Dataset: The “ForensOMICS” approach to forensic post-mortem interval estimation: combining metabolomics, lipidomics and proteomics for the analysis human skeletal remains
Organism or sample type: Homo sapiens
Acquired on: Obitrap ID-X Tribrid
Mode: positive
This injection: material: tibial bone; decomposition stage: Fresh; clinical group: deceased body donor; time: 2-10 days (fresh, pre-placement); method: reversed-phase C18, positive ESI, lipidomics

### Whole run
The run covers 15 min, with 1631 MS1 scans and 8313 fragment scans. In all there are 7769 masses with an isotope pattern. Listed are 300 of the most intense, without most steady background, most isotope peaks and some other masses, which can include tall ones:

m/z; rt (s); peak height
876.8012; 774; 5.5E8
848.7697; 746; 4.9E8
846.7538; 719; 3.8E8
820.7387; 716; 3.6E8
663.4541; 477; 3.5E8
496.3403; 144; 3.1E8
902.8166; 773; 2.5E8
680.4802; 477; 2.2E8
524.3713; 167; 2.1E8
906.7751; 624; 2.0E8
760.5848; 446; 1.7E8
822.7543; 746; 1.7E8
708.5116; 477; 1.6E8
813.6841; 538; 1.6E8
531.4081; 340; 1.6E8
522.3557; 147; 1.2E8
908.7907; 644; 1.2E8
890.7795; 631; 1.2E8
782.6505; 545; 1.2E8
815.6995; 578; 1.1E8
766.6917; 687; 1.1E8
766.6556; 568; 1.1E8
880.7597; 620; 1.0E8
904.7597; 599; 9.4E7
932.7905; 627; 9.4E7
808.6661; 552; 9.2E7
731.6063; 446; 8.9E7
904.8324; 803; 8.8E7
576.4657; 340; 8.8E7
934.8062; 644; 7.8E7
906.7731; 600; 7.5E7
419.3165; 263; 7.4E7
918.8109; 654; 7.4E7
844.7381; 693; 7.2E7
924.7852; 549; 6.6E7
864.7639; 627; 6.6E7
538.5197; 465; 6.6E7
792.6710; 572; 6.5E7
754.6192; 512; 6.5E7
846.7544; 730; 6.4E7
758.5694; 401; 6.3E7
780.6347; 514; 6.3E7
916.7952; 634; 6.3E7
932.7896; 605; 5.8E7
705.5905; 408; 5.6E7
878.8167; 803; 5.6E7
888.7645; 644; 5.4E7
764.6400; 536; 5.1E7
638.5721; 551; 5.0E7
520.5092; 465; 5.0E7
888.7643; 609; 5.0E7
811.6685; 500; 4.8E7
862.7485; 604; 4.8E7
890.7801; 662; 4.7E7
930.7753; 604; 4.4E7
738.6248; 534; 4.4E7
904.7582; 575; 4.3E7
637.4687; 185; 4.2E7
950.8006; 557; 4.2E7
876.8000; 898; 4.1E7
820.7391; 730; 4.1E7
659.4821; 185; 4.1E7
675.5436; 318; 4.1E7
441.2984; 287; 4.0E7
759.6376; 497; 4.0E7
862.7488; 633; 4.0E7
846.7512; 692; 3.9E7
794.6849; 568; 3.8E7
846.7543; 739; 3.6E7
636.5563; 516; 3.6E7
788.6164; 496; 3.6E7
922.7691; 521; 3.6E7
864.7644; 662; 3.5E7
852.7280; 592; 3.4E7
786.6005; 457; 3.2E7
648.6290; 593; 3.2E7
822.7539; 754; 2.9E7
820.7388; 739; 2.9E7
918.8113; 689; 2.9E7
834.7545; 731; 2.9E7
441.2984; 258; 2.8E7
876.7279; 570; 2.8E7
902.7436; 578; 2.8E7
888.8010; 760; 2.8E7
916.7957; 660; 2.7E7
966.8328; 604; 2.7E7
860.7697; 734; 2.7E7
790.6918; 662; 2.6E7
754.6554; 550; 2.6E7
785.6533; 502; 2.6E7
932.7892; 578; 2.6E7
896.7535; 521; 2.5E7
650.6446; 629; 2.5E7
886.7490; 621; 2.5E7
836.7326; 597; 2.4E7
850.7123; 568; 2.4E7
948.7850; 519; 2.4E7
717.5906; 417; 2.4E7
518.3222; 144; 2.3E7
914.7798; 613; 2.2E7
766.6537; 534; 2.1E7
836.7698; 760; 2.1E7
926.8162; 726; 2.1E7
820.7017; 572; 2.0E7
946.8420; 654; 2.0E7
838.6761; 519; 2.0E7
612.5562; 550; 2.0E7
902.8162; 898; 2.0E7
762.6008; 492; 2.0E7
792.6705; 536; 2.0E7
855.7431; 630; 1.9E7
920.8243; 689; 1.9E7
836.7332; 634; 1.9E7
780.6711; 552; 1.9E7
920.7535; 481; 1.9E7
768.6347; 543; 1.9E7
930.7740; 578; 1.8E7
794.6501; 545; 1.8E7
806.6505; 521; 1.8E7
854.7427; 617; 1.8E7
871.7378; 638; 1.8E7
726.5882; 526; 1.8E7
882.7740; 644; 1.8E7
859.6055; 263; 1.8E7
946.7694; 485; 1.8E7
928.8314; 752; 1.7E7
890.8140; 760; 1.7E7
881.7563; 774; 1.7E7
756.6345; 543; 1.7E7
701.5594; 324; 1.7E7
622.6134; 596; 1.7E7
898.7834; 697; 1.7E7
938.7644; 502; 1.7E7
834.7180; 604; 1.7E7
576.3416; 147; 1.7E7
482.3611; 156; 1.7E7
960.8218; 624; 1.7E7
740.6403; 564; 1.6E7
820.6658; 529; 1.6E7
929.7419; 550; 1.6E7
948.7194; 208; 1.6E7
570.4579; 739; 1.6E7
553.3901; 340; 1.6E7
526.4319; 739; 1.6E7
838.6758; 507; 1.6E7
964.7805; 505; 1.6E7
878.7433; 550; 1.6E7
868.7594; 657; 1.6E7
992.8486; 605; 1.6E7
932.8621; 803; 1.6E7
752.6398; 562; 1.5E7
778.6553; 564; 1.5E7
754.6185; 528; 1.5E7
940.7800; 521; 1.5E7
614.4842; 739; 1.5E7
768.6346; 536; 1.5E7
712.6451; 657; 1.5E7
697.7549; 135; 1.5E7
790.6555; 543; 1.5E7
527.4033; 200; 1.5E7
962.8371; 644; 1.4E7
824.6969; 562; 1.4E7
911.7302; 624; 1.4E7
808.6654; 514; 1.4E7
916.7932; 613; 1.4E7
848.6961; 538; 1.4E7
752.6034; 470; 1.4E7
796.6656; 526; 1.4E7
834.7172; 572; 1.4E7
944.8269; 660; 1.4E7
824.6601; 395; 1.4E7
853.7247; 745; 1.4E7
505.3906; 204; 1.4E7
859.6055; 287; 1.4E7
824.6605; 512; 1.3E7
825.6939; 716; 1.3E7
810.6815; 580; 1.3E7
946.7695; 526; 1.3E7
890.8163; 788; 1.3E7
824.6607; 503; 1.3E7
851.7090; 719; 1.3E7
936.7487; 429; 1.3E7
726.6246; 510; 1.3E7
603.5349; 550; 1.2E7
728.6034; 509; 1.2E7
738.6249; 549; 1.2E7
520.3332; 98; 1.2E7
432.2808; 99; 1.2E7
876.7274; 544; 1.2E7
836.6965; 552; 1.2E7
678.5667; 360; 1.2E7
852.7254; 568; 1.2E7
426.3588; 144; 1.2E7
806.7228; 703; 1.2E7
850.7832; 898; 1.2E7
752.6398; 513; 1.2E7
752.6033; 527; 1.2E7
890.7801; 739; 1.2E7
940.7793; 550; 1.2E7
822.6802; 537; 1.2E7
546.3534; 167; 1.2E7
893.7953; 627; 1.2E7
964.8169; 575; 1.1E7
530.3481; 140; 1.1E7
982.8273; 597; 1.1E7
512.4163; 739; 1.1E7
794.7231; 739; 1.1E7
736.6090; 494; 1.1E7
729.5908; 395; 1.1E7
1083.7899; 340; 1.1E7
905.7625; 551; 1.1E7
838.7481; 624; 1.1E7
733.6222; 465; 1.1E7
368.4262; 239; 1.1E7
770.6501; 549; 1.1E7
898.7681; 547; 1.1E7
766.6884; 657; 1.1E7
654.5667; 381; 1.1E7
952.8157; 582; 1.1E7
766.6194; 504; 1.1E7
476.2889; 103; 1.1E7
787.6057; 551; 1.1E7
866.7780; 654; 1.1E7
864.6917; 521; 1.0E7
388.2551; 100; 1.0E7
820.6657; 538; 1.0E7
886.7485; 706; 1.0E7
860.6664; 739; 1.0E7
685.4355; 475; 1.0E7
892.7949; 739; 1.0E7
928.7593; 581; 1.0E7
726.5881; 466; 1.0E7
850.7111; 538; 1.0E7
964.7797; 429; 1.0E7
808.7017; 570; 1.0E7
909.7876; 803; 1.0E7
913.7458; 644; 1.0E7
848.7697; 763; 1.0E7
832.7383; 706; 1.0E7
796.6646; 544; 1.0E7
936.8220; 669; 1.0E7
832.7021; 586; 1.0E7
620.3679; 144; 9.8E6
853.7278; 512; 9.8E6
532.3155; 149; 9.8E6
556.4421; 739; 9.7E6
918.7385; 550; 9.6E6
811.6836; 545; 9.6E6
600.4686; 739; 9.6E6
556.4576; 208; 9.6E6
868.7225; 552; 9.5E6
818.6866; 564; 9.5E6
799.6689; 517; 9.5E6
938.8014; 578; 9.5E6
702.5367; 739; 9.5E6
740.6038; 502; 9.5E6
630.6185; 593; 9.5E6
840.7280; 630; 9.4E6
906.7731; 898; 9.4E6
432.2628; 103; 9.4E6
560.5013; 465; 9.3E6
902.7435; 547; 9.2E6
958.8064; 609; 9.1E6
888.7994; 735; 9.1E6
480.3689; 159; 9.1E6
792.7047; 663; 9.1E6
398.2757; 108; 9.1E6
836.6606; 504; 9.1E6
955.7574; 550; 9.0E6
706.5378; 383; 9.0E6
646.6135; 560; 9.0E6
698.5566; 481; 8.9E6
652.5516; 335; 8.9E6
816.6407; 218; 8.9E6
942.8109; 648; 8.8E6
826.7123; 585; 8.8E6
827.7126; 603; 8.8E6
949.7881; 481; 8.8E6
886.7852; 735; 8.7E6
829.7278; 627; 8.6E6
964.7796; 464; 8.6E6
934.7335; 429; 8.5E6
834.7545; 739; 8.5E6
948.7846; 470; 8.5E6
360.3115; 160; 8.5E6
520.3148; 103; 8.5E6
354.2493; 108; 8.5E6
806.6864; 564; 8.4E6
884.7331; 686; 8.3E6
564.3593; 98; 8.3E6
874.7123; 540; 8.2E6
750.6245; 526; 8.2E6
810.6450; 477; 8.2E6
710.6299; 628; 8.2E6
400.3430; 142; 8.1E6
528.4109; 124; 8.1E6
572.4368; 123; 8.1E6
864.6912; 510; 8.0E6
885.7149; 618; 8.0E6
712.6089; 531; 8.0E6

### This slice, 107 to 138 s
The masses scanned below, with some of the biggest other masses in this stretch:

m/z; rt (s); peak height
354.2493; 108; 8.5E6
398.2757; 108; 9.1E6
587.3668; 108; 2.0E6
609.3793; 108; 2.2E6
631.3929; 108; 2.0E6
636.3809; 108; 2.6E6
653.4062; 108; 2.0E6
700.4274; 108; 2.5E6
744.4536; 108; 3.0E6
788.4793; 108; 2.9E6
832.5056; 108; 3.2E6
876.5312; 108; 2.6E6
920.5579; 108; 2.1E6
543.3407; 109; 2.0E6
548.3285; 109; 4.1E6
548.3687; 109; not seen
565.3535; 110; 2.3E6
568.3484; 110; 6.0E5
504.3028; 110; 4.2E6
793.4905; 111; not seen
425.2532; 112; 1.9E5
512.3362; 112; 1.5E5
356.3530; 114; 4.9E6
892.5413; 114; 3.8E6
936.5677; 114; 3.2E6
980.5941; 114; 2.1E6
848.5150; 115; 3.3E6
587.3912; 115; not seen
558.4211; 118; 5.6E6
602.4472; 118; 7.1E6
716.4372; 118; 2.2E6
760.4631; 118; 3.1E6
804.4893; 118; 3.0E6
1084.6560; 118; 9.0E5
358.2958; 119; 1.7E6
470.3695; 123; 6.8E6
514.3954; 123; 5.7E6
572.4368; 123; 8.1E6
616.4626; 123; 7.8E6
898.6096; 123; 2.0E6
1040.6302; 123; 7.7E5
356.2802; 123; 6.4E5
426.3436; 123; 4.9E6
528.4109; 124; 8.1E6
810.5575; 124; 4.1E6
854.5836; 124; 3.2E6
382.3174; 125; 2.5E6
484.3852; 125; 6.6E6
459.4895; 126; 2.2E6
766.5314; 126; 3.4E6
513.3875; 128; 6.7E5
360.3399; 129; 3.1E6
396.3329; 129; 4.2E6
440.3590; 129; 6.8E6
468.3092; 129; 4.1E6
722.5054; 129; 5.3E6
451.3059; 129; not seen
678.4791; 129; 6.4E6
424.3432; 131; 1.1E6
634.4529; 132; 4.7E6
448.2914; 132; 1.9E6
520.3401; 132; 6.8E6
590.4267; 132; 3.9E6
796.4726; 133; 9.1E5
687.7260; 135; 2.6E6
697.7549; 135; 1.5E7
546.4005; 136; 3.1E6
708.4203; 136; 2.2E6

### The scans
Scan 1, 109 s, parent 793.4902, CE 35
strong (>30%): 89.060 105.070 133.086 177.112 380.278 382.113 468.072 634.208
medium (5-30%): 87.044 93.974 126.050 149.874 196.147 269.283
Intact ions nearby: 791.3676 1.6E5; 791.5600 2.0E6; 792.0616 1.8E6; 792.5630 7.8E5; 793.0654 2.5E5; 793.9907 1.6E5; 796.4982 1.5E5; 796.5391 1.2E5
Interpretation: Small ions: 105.070 C8H9+, 89.060 C4H9O2+, 87.044 C4H7O2+. Formula: undetermined. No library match.

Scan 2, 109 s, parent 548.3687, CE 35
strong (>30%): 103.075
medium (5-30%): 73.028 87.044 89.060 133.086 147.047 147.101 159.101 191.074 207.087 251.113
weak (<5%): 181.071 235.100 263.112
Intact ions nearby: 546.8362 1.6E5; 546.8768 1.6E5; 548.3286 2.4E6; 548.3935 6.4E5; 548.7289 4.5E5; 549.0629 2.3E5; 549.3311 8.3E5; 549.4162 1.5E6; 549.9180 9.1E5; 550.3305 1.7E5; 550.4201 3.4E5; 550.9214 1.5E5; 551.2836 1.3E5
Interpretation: Small ions: 159.101 C8H15O3+, 147.101 C7H15O3+, 103.075 C5H11O2+, 89.060 C4H9O2+, 87.044 C4H7O2+, 73.028 C3H5O2+. Formula: undetermined. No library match.

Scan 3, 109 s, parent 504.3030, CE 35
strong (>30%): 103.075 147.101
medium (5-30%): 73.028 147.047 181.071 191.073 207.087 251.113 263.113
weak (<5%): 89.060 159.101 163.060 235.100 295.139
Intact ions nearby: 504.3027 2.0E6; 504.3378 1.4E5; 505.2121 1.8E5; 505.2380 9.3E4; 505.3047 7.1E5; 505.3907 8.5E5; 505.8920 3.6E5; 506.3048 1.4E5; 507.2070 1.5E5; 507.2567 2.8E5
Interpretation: Small ions: 147.101 C7H15O3+, 103.075 C5H11O2+, 73.028 C3H5O2+. Formula: undetermined. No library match.

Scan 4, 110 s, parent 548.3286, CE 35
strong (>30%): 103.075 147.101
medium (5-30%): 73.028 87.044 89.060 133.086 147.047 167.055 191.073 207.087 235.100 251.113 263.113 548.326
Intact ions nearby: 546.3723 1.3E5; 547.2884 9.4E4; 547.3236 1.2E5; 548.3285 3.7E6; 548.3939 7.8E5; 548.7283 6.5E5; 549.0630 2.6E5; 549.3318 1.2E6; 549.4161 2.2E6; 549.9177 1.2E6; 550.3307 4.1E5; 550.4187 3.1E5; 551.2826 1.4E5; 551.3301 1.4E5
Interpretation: Tentative composition C23H50NO13+. This spectrum alone may not be enough to confirm it.
Peak assignments: 73.028 = C3H5O2+; 87.044 = C4H7O2+; 89.060 = C4H9O2+; 103.075 = C5H11O2+; 147.101 = C7H15O3+; 167.055 = C5H11O6+; 207.087 = C8H15O6+; 251.113 = C10H19O7+; 263.113 = C11H19O7+; 548.326 = C23H50NO13+ (precursor)

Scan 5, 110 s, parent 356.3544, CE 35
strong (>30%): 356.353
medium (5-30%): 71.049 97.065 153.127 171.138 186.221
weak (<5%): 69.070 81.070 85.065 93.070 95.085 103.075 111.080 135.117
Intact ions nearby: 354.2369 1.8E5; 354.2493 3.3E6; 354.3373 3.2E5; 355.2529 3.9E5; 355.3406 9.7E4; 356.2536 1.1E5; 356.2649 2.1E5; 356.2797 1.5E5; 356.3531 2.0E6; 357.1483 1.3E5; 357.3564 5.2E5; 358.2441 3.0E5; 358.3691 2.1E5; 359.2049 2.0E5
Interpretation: Small ions: 153.127 C10H17O+, 135.117 C10H15+, 111.080 C7H11O+, 103.075 C5H11O2+, 97.065 C6H9O+, 95.085 C7H11+, 93.070 C7H9+, 85.065 C5H9O+, 81.070 C6H9+, 71.049 C4H7O+, 69.070 C5H9+. Formula: undetermined. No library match.

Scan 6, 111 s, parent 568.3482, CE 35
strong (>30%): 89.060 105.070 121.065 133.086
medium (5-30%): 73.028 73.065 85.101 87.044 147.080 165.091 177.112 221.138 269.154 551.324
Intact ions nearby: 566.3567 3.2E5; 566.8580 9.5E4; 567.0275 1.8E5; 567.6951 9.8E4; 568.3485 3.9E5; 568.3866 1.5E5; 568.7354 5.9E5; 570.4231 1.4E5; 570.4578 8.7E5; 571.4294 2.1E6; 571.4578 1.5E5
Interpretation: C30H50NO9+; most likely C30H46O9 as [M+NH4]+. No structure assigned.
Peak assignments: 73.028 = C3H5O2+; 73.065 = C4H9O+; 85.101 = C6H13+; 87.044 = C4H7O2+; 89.060 = C4H9O2+; 105.070 = C8H9+; 121.065 = C8H9O+; 147.080 = C10H11O+; 165.091 = C10H13O2+; 177.112 = C8H17O4+; 221.138 = C10H21O5+; 269.154 = C18H21O2+
Ranked candidates for C30H46O9 [M+NH4]+: CC(c1ccccc1)c1ccc(OCCOCCOCCOCCOCCOCCOCCOCCO)cc1 (in silico): 17%; not listed: 83%

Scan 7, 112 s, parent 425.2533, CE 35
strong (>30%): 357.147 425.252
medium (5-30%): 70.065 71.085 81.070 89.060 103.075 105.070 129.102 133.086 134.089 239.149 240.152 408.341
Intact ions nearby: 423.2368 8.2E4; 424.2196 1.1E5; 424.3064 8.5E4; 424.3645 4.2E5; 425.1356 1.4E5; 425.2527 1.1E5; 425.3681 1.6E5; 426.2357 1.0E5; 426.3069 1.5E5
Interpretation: Small ions: 129.102 C6H13N2O+, 105.070 C8H9+, 103.075 C5H11O2+, 89.060 C4H9O2+, 81.070 C6H9+, 71.085 C5H11+, 70.065 C4H8N+. Formula: undetermined. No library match. The spectrum may be mixed.

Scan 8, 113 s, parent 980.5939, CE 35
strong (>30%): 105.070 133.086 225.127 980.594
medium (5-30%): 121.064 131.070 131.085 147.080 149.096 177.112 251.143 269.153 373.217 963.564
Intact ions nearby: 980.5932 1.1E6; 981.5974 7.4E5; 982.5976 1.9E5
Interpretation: Tentative composition C47H91KNO17+. This ion alone may not settle the call.
Peak assignments: 105.070 = C8H9+; 121.064 = C8H9O+; 131.070 = C6H11O3+; 131.085 = C10H11+; 147.080 = C10H11O+; 149.096 = C10H13O+; 177.112 = C8H17O4+; 225.127 = C16H17O+; 251.143 = C18H19O+; 269.153 = C18H21O2+; 373.217 = C26H29O2+; 963.564 = C47H88KO17+; 980.594 = C47H91KNO17+ (precursor)

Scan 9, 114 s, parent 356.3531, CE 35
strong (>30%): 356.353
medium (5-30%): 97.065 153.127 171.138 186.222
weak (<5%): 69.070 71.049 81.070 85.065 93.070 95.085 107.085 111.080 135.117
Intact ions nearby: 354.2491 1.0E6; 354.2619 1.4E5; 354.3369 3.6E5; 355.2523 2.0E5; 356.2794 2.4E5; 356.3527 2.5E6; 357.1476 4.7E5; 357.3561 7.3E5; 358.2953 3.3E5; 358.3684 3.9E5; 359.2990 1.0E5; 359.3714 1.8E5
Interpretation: Tentative composition C22H46NO2+. This ion alone may not settle the call.
Peak assignments: 69.070 = C5H9+; 71.049 = C4H7O+; 81.070 = C6H9+; 85.065 = C5H9O+; 93.070 = C7H9+; 95.085 = C7H11+; 97.065 = C6H9O+; 107.085 = C8H11+; 111.080 = C7H11O+; 135.117 = C10H15+; 153.127 = C10H17O+; 171.138 = C10H19O2+; 186.222 = C12H28N+; 356.353 = C22H46NO2+ (precursor)

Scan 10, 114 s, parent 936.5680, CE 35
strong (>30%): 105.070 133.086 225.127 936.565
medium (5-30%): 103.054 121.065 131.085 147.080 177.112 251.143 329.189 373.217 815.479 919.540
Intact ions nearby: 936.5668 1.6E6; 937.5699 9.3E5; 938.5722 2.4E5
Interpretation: Losses from the precursor: NH3 to 919.540. Small ions: 131.085 C10H11+, 121.065 C8H9O+, 105.070 C8H9+, 103.054 C8H7+. Formula: undetermined. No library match.

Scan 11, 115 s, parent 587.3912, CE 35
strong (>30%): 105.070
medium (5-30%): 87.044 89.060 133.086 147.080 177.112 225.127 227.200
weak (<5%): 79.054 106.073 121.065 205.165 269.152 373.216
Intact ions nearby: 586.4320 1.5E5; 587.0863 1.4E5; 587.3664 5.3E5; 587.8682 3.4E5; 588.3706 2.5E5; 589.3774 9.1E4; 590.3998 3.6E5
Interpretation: Small ions: 105.070 C8H9+, 89.060 C4H9O2+, 87.044 C4H7O2+. Formula candidates: C30H55N2O9+ 0.15. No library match.

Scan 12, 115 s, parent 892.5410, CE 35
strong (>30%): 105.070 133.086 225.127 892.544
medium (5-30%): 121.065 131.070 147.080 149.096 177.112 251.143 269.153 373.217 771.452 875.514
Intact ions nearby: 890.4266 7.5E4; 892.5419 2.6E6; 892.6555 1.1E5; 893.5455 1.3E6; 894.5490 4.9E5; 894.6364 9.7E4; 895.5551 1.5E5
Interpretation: Tentative composition C48H78NO14+.
Peak assignments: 105.070 = C8H9+; 121.065 = C8H9O+; 131.070 = C6H11O3+; 147.080 = C10H11O+; 149.096 = C10H13O+; 225.127 = C16H17O+; 251.143 = C18H19O+; 269.153 = C18H21O2+; 373.217 = C26H29O2+; 771.452 = C40H67O14+; 875.514 = C48H75O14+; 892.544 = C48H78NO14+ (precursor)
Ranked candidates for C48H74O14 [M+NH4]+: CC(c1ccccc1)c1ccc(OCCOCCOCCOCCOCCOCCOCCOCCOCCOCCOCCOCCOCCO)c(C(C)c2ccccc2)c1: 23%; not listed: 77%

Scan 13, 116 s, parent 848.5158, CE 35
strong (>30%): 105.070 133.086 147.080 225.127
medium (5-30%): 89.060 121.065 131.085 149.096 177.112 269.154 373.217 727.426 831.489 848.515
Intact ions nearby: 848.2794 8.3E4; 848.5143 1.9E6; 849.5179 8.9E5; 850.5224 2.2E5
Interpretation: Tentative composition C46H74NO13+.
Peak assignments: 105.070 = C8H9+; 121.065 = C8H9O+; 131.085 = C10H11+; 147.080 = C10H11O+; 149.096 = C10H13O+; 225.127 = C16H17O+; 269.154 = C18H21O2+; 373.217 = C26H29O2+; 727.426 = C38H63O13+; 831.489 = C46H71O13+; 848.515 = C46H74NO13+ (precursor)

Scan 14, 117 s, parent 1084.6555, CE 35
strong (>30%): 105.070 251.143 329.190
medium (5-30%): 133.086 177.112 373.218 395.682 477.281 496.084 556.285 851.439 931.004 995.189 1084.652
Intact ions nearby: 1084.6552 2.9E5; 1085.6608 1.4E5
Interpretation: Small ions: 105.070 C8H9+. Formula: undetermined. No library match.

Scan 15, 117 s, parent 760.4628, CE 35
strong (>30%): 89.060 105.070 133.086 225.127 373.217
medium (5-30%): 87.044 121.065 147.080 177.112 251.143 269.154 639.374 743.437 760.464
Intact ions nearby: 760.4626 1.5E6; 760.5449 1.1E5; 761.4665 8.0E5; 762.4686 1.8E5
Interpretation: Losses from the precursor: NH3 to 743.437. Small ions: 121.065 C8H9O+, 105.070 C8H9+, 89.060 C4H9O2+, 87.044 C4H7O2+. Formula: undetermined. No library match.

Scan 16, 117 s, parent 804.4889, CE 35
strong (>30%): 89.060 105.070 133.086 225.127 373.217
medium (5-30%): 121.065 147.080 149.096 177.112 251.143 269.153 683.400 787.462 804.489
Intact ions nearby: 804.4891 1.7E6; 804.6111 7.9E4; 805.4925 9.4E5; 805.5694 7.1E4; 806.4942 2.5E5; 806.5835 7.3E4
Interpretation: C44H70NO12+; most likely C44H66O12 as [M+NH4]+. No structure assigned.
Peak assignments: 105.070 = C8H9+; 121.065 = C8H9O+; 147.080 = C10H11O+; 149.096 = C10H13O+; 225.127 = C16H17O+; 251.143 = C18H19O+; 269.153 = C18H21O2+; 373.217 = C26H29O2+; 683.400 = C36H59O12+; 787.462 = C44H67O12+; 804.489 = C44H70NO12+ (precursor)

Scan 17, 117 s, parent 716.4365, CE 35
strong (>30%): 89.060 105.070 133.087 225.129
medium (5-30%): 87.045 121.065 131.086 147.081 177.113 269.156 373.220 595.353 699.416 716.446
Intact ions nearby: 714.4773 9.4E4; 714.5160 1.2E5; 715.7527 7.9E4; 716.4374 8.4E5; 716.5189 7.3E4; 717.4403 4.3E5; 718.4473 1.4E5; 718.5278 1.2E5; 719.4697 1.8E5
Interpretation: Small ions: 105.070 C8H9+, 89.060 C4H9O2+, 87.045 C4H7O2+. Formula: undetermined. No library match.

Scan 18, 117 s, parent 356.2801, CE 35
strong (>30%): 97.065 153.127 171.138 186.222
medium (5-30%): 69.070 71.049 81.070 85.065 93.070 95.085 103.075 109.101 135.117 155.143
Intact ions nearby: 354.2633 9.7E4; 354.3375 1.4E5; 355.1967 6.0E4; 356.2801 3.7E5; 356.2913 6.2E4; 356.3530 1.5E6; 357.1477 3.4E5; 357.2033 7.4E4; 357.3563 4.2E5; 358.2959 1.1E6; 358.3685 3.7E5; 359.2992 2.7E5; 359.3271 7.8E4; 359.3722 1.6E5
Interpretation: Tentative composition C20H38NO4+. A better scan would help confirm this. The spectrum may be mixed.
Peak assignments: 69.070 = C5H9+; 71.049 = C4H7O+; 81.070 = C6H9+; 85.065 = C5H9O+; 93.070 = C7H9+; 95.085 = C7H11+; 97.065 = C6H9O+; 103.075 = C5H11O2+; 109.101 = C8H13+; 135.117 = C10H15+; 153.127 = C10H17O+; 155.143 = C10H19O+; 171.138 = C10H19O2+; 186.222 = C12H28N+

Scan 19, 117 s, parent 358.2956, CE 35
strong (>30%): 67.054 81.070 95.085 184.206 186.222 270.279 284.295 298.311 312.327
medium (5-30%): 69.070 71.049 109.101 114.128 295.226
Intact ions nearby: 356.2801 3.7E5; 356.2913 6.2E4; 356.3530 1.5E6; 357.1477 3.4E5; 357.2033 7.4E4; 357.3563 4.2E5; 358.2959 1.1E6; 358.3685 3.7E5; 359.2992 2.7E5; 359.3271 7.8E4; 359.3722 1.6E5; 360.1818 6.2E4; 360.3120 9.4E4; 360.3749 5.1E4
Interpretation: Tentative composition C20H40NO4+. A better scan would help confirm this.
Peak assignments: 67.054 = C5H7+; 69.070 = C5H9+; 71.049 = C4H7O+; 81.070 = C6H9+; 95.085 = C7H11+; 109.101 = C8H13+; 114.128 = C7H16N+; 184.206 = C12H26N+; 186.222 = C12H28N+; 270.279 = C17H36NO+; 284.295 = C18H38NO+; 295.226 = C18H31O3+

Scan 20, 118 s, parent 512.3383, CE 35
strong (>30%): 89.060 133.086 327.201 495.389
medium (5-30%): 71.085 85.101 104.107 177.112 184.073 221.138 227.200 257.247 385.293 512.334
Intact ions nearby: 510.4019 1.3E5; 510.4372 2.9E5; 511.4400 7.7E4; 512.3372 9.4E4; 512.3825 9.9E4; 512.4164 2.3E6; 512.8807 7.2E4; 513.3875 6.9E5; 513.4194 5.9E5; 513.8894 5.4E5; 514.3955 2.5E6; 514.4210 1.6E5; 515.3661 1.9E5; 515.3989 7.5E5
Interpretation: Small ions: 104.107 C5H14NO+, 89.060 C4H9O2+, 85.101 C6H13+, 71.085 C5H11+. Formula: undetermined. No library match. The spectrum may be mixed.

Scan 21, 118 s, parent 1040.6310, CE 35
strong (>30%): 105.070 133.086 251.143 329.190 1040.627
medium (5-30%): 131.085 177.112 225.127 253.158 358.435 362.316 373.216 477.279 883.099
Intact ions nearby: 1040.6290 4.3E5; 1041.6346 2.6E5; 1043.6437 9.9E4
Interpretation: Small ions: 131.085 C10H11+, 105.070 C8H9+. Formula: undetermined. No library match.

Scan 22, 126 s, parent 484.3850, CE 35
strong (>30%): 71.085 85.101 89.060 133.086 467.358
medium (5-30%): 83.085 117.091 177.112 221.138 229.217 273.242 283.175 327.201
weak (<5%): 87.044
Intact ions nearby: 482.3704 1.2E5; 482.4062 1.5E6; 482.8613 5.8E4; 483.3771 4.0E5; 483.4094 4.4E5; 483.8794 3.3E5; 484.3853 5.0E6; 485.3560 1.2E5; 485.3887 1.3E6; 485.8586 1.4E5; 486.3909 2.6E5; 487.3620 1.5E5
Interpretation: [M+NH4]+ of C24H50O8; a weak lead is CCCCCCCCCCOCCOCCOCCOCCOCCOCCOCCO or something close to it. Class: Organooxygen compounds.
Peak assignments: 71.085 = C5H11+; 83.085 = C6H11+; 85.101 = C6H13+; 87.044 = C4H7O2+; 89.060 = C4H9O2+; 117.091 = C6H13O2+; 177.112 = C8H17O4+; 221.138 = C10H21O5+; 229.217 = C14H29O2+; 283.175 = C12H27O7+; 327.201 = C14H31O8+; 467.358 = C24H51O8+

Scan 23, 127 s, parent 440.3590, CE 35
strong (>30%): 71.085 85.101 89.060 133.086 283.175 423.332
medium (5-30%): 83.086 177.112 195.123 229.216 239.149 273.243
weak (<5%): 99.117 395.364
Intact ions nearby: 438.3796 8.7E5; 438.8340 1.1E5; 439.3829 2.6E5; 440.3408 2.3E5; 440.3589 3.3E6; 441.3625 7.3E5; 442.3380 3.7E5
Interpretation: C22H50NO7+; most likely C22H46O7 as [M+NH4]+. No structure assigned. Class: Organooxygen compounds.
Peak assignments: 71.085 = C5H11+; 83.086 = C6H11+; 85.101 = C6H13+; 89.060 = C4H9O2+; 99.117 = C7H15+; 177.112 = C8H17O4+; 195.123 = C8H19O5+; 229.216 = C14H29O2+; 239.149 = C10H23O6+; 283.175 = C12H27O7+; 423.332 = C22H47O7+
Ranked candidates for C22H46O7 [M+NH4]+: CCCCCCCCCCOCCOCCOCCOCCOCCOCCO: 45%; CC(C)CCCCCCCOCCOCCOCCOCCOCCOCCO: 6%; not listed: 49%

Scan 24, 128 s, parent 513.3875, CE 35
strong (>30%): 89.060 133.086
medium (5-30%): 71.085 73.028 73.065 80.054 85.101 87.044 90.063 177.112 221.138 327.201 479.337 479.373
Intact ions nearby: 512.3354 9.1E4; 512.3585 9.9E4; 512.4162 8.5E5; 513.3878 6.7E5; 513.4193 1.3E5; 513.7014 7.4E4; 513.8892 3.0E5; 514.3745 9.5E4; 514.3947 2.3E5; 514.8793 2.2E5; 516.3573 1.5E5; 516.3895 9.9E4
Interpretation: Small ions: 89.060 C4H9O2+, 87.044 C4H7O2+, 85.101 C6H13+, 73.065 C4H9O+, 73.028 C3H5O2+, 71.085 C5H11+. Formula: undetermined. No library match.

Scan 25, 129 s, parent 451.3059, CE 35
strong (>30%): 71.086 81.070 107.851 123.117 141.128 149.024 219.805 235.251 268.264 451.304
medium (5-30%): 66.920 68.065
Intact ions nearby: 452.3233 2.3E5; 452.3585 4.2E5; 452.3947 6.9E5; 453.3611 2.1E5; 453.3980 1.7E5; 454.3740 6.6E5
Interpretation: Tentative composition C26H43O6+.
Peak assignments: 71.086 = C5H11+; 81.070 = C6H9+; 123.117 = C9H15+; 141.128 = C9H17O+; 149.024 = C8H5O3+; 451.304 = C26H43O6+ (precursor)
Ranked candidates for C26H42O6 [M+H]+: CC(C)CCCCCCOC(=O)c1ccccc1C(=O)OCC(O)CCCCC(C)(C)O (in silico): 6%; 2-[1,1-bis(2-ethylhexoxy)ethoxycarbonyl]benzoic acid, CCCCC(CC)COC(C)(OCC(CC)CCCC)OC(=O)c1ccccc1C(=O)O: 4%; 2-(1,1-dioctoxyethoxycarbonyl)benzoic acid, CCCCCCCCOC(C)(OCCCCCCCC)OC(=O)c1ccccc1C(=O)O: 3%; not listed: 87%

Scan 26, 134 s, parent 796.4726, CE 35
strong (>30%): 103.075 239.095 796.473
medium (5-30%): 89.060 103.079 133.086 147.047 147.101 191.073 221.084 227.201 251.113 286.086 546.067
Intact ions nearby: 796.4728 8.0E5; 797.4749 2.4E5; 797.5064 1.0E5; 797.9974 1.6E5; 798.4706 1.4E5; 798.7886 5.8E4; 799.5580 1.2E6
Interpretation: Small ions: 147.101 C7H15O3+, 103.075 C5H11O2+, 89.060 C4H9O2+. Formula: undetermined. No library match.

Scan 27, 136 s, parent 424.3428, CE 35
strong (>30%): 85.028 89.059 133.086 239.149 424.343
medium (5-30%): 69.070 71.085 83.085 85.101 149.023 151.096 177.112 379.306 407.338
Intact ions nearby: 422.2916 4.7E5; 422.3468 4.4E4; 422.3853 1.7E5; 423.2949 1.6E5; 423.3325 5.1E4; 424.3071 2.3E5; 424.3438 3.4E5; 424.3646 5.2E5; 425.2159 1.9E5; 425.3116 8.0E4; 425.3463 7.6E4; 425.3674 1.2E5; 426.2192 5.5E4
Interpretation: Tentative composition C25H46NO4+. This spectrum alone may not be enough to confirm it. The spectrum may be mixed.
Peak assignments: 69.070 = C5H9+; 71.085 = C5H11+; 83.085 = C6H11+; 85.028 = C4H5O2+; 85.101 = C6H13+; 149.023 = C8H5O3+; 151.096 = C6H15O4+; 407.338 = C25H45NO3+•; 424.343 = C25H46NO4+ (precursor)

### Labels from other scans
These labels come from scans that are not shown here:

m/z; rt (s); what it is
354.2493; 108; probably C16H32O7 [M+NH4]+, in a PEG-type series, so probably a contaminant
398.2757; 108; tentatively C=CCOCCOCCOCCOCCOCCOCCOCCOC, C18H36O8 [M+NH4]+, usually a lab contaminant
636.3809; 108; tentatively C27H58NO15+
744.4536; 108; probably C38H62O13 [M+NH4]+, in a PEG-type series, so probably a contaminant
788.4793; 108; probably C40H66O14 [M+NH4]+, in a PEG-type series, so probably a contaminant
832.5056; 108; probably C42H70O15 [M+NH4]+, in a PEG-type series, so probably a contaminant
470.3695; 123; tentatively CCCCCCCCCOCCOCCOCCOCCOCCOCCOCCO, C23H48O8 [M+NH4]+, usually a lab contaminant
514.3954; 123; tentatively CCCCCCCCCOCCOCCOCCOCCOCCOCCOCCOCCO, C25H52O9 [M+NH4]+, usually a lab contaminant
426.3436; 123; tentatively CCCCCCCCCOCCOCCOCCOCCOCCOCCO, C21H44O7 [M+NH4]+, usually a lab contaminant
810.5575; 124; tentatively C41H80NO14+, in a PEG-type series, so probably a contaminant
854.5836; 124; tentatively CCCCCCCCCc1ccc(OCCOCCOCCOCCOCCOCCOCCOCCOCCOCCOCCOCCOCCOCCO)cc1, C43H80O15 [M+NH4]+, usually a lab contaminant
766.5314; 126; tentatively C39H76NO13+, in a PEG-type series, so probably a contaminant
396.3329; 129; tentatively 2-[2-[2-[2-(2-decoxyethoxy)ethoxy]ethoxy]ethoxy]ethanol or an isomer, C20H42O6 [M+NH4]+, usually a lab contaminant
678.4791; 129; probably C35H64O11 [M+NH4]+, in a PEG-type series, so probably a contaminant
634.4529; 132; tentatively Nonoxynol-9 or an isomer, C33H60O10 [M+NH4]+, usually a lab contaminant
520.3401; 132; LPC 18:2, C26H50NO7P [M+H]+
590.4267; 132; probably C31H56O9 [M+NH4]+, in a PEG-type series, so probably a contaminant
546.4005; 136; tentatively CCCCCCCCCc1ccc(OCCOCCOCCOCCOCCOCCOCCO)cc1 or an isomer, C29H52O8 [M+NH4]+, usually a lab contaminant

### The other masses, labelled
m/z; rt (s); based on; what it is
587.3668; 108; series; likely an ethoxylated polymer, one of a series with steps of C2H4O
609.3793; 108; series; likely an ethoxylated polymer, one of a series with steps of C2H4O
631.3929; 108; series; likely an ethoxylated polymer, one of a series with steps of C2H4O
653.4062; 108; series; likely an ethoxylated polymer, one of a series with steps of C2H4O
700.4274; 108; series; likely an ethoxylated polymer, one of a series with steps of C2H4O
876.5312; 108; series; likely an ethoxylated polymer, one of a series with steps of C2H4O
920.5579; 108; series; likely an ethoxylated polymer, one of a series with steps of C2H4O
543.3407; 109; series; likely an ethoxylated polymer, one of a series with steps of C2H4O
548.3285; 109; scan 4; tentatively C23H50NO13+
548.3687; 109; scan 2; not assigned
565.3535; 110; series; likely an ethoxylated polymer, one of a series with steps of C2H4O
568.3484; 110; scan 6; probably C30H46O9 [M+NH4]+
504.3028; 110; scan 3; not assigned
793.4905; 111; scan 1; not assigned
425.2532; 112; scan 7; not assigned
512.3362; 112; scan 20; not assigned
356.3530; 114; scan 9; tentatively C22H46NO2+
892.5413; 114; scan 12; tentatively C48H78NO14+, in a PEG-type series, so probably a contaminant
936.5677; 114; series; likely an ethoxylated polymer, one of a series with steps of C2H4O
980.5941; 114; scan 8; tentatively C47H91KNO17+, in a PEG-type series, so probably a contaminant
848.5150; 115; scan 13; tentatively C46H74NO13+, in a PEG-type series, so probably a contaminant
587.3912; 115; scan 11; not assigned
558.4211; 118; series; likely an ethoxylated polymer, one of a series with steps of C2H4O
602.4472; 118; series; likely an ethoxylated polymer, one of a series with steps of C2H4O
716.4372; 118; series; likely an ethoxylated polymer, one of a series with steps of C2H4O
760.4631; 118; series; likely an ethoxylated polymer, one of a series with steps of C2H4O
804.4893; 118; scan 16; probably C44H66O12 [M+NH4]+, in a PEG-type series, so probably a contaminant
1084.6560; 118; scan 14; not assigned
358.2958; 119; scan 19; tentatively C20H40NO4+
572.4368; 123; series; likely an ethoxylated polymer, one of a series with steps of C2H4O
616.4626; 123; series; likely an ethoxylated polymer, one of a series with steps of C2H4O
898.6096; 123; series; likely an ethoxylated polymer, one of a series with steps of C2H4O
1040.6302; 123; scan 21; not assigned
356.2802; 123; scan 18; tentatively C20H38NO4+ (the spectrum may be mixed)
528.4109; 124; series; likely an ethoxylated polymer, one of a series with steps of C2H4O
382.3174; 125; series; likely an ethoxylated polymer, one of a series with steps of C2H4O
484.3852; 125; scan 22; tentatively CCCCCCCCCCOCCOCCOCCOCCOCCOCCOCCO or an isomer, C24H50O8 [M+NH4]+, usually a lab contaminant
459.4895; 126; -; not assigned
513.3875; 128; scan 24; not assigned
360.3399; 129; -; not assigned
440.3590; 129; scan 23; probably C22H46O7 [M+NH4]+, in a PEG-type series, so probably a contaminant
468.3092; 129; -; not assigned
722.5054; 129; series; likely an ethoxylated polymer, one of a series with steps of C2H4O
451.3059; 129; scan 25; tentatively C26H43O6+ (not in the survey scan, so doubtful)
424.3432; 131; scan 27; tentatively C25H46NO4+ (the spectrum may be mixed)
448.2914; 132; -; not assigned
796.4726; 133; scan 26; not assigned
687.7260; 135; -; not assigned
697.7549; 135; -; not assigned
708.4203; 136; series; likely an ethoxylated polymer, one of a series with steps of C2H4O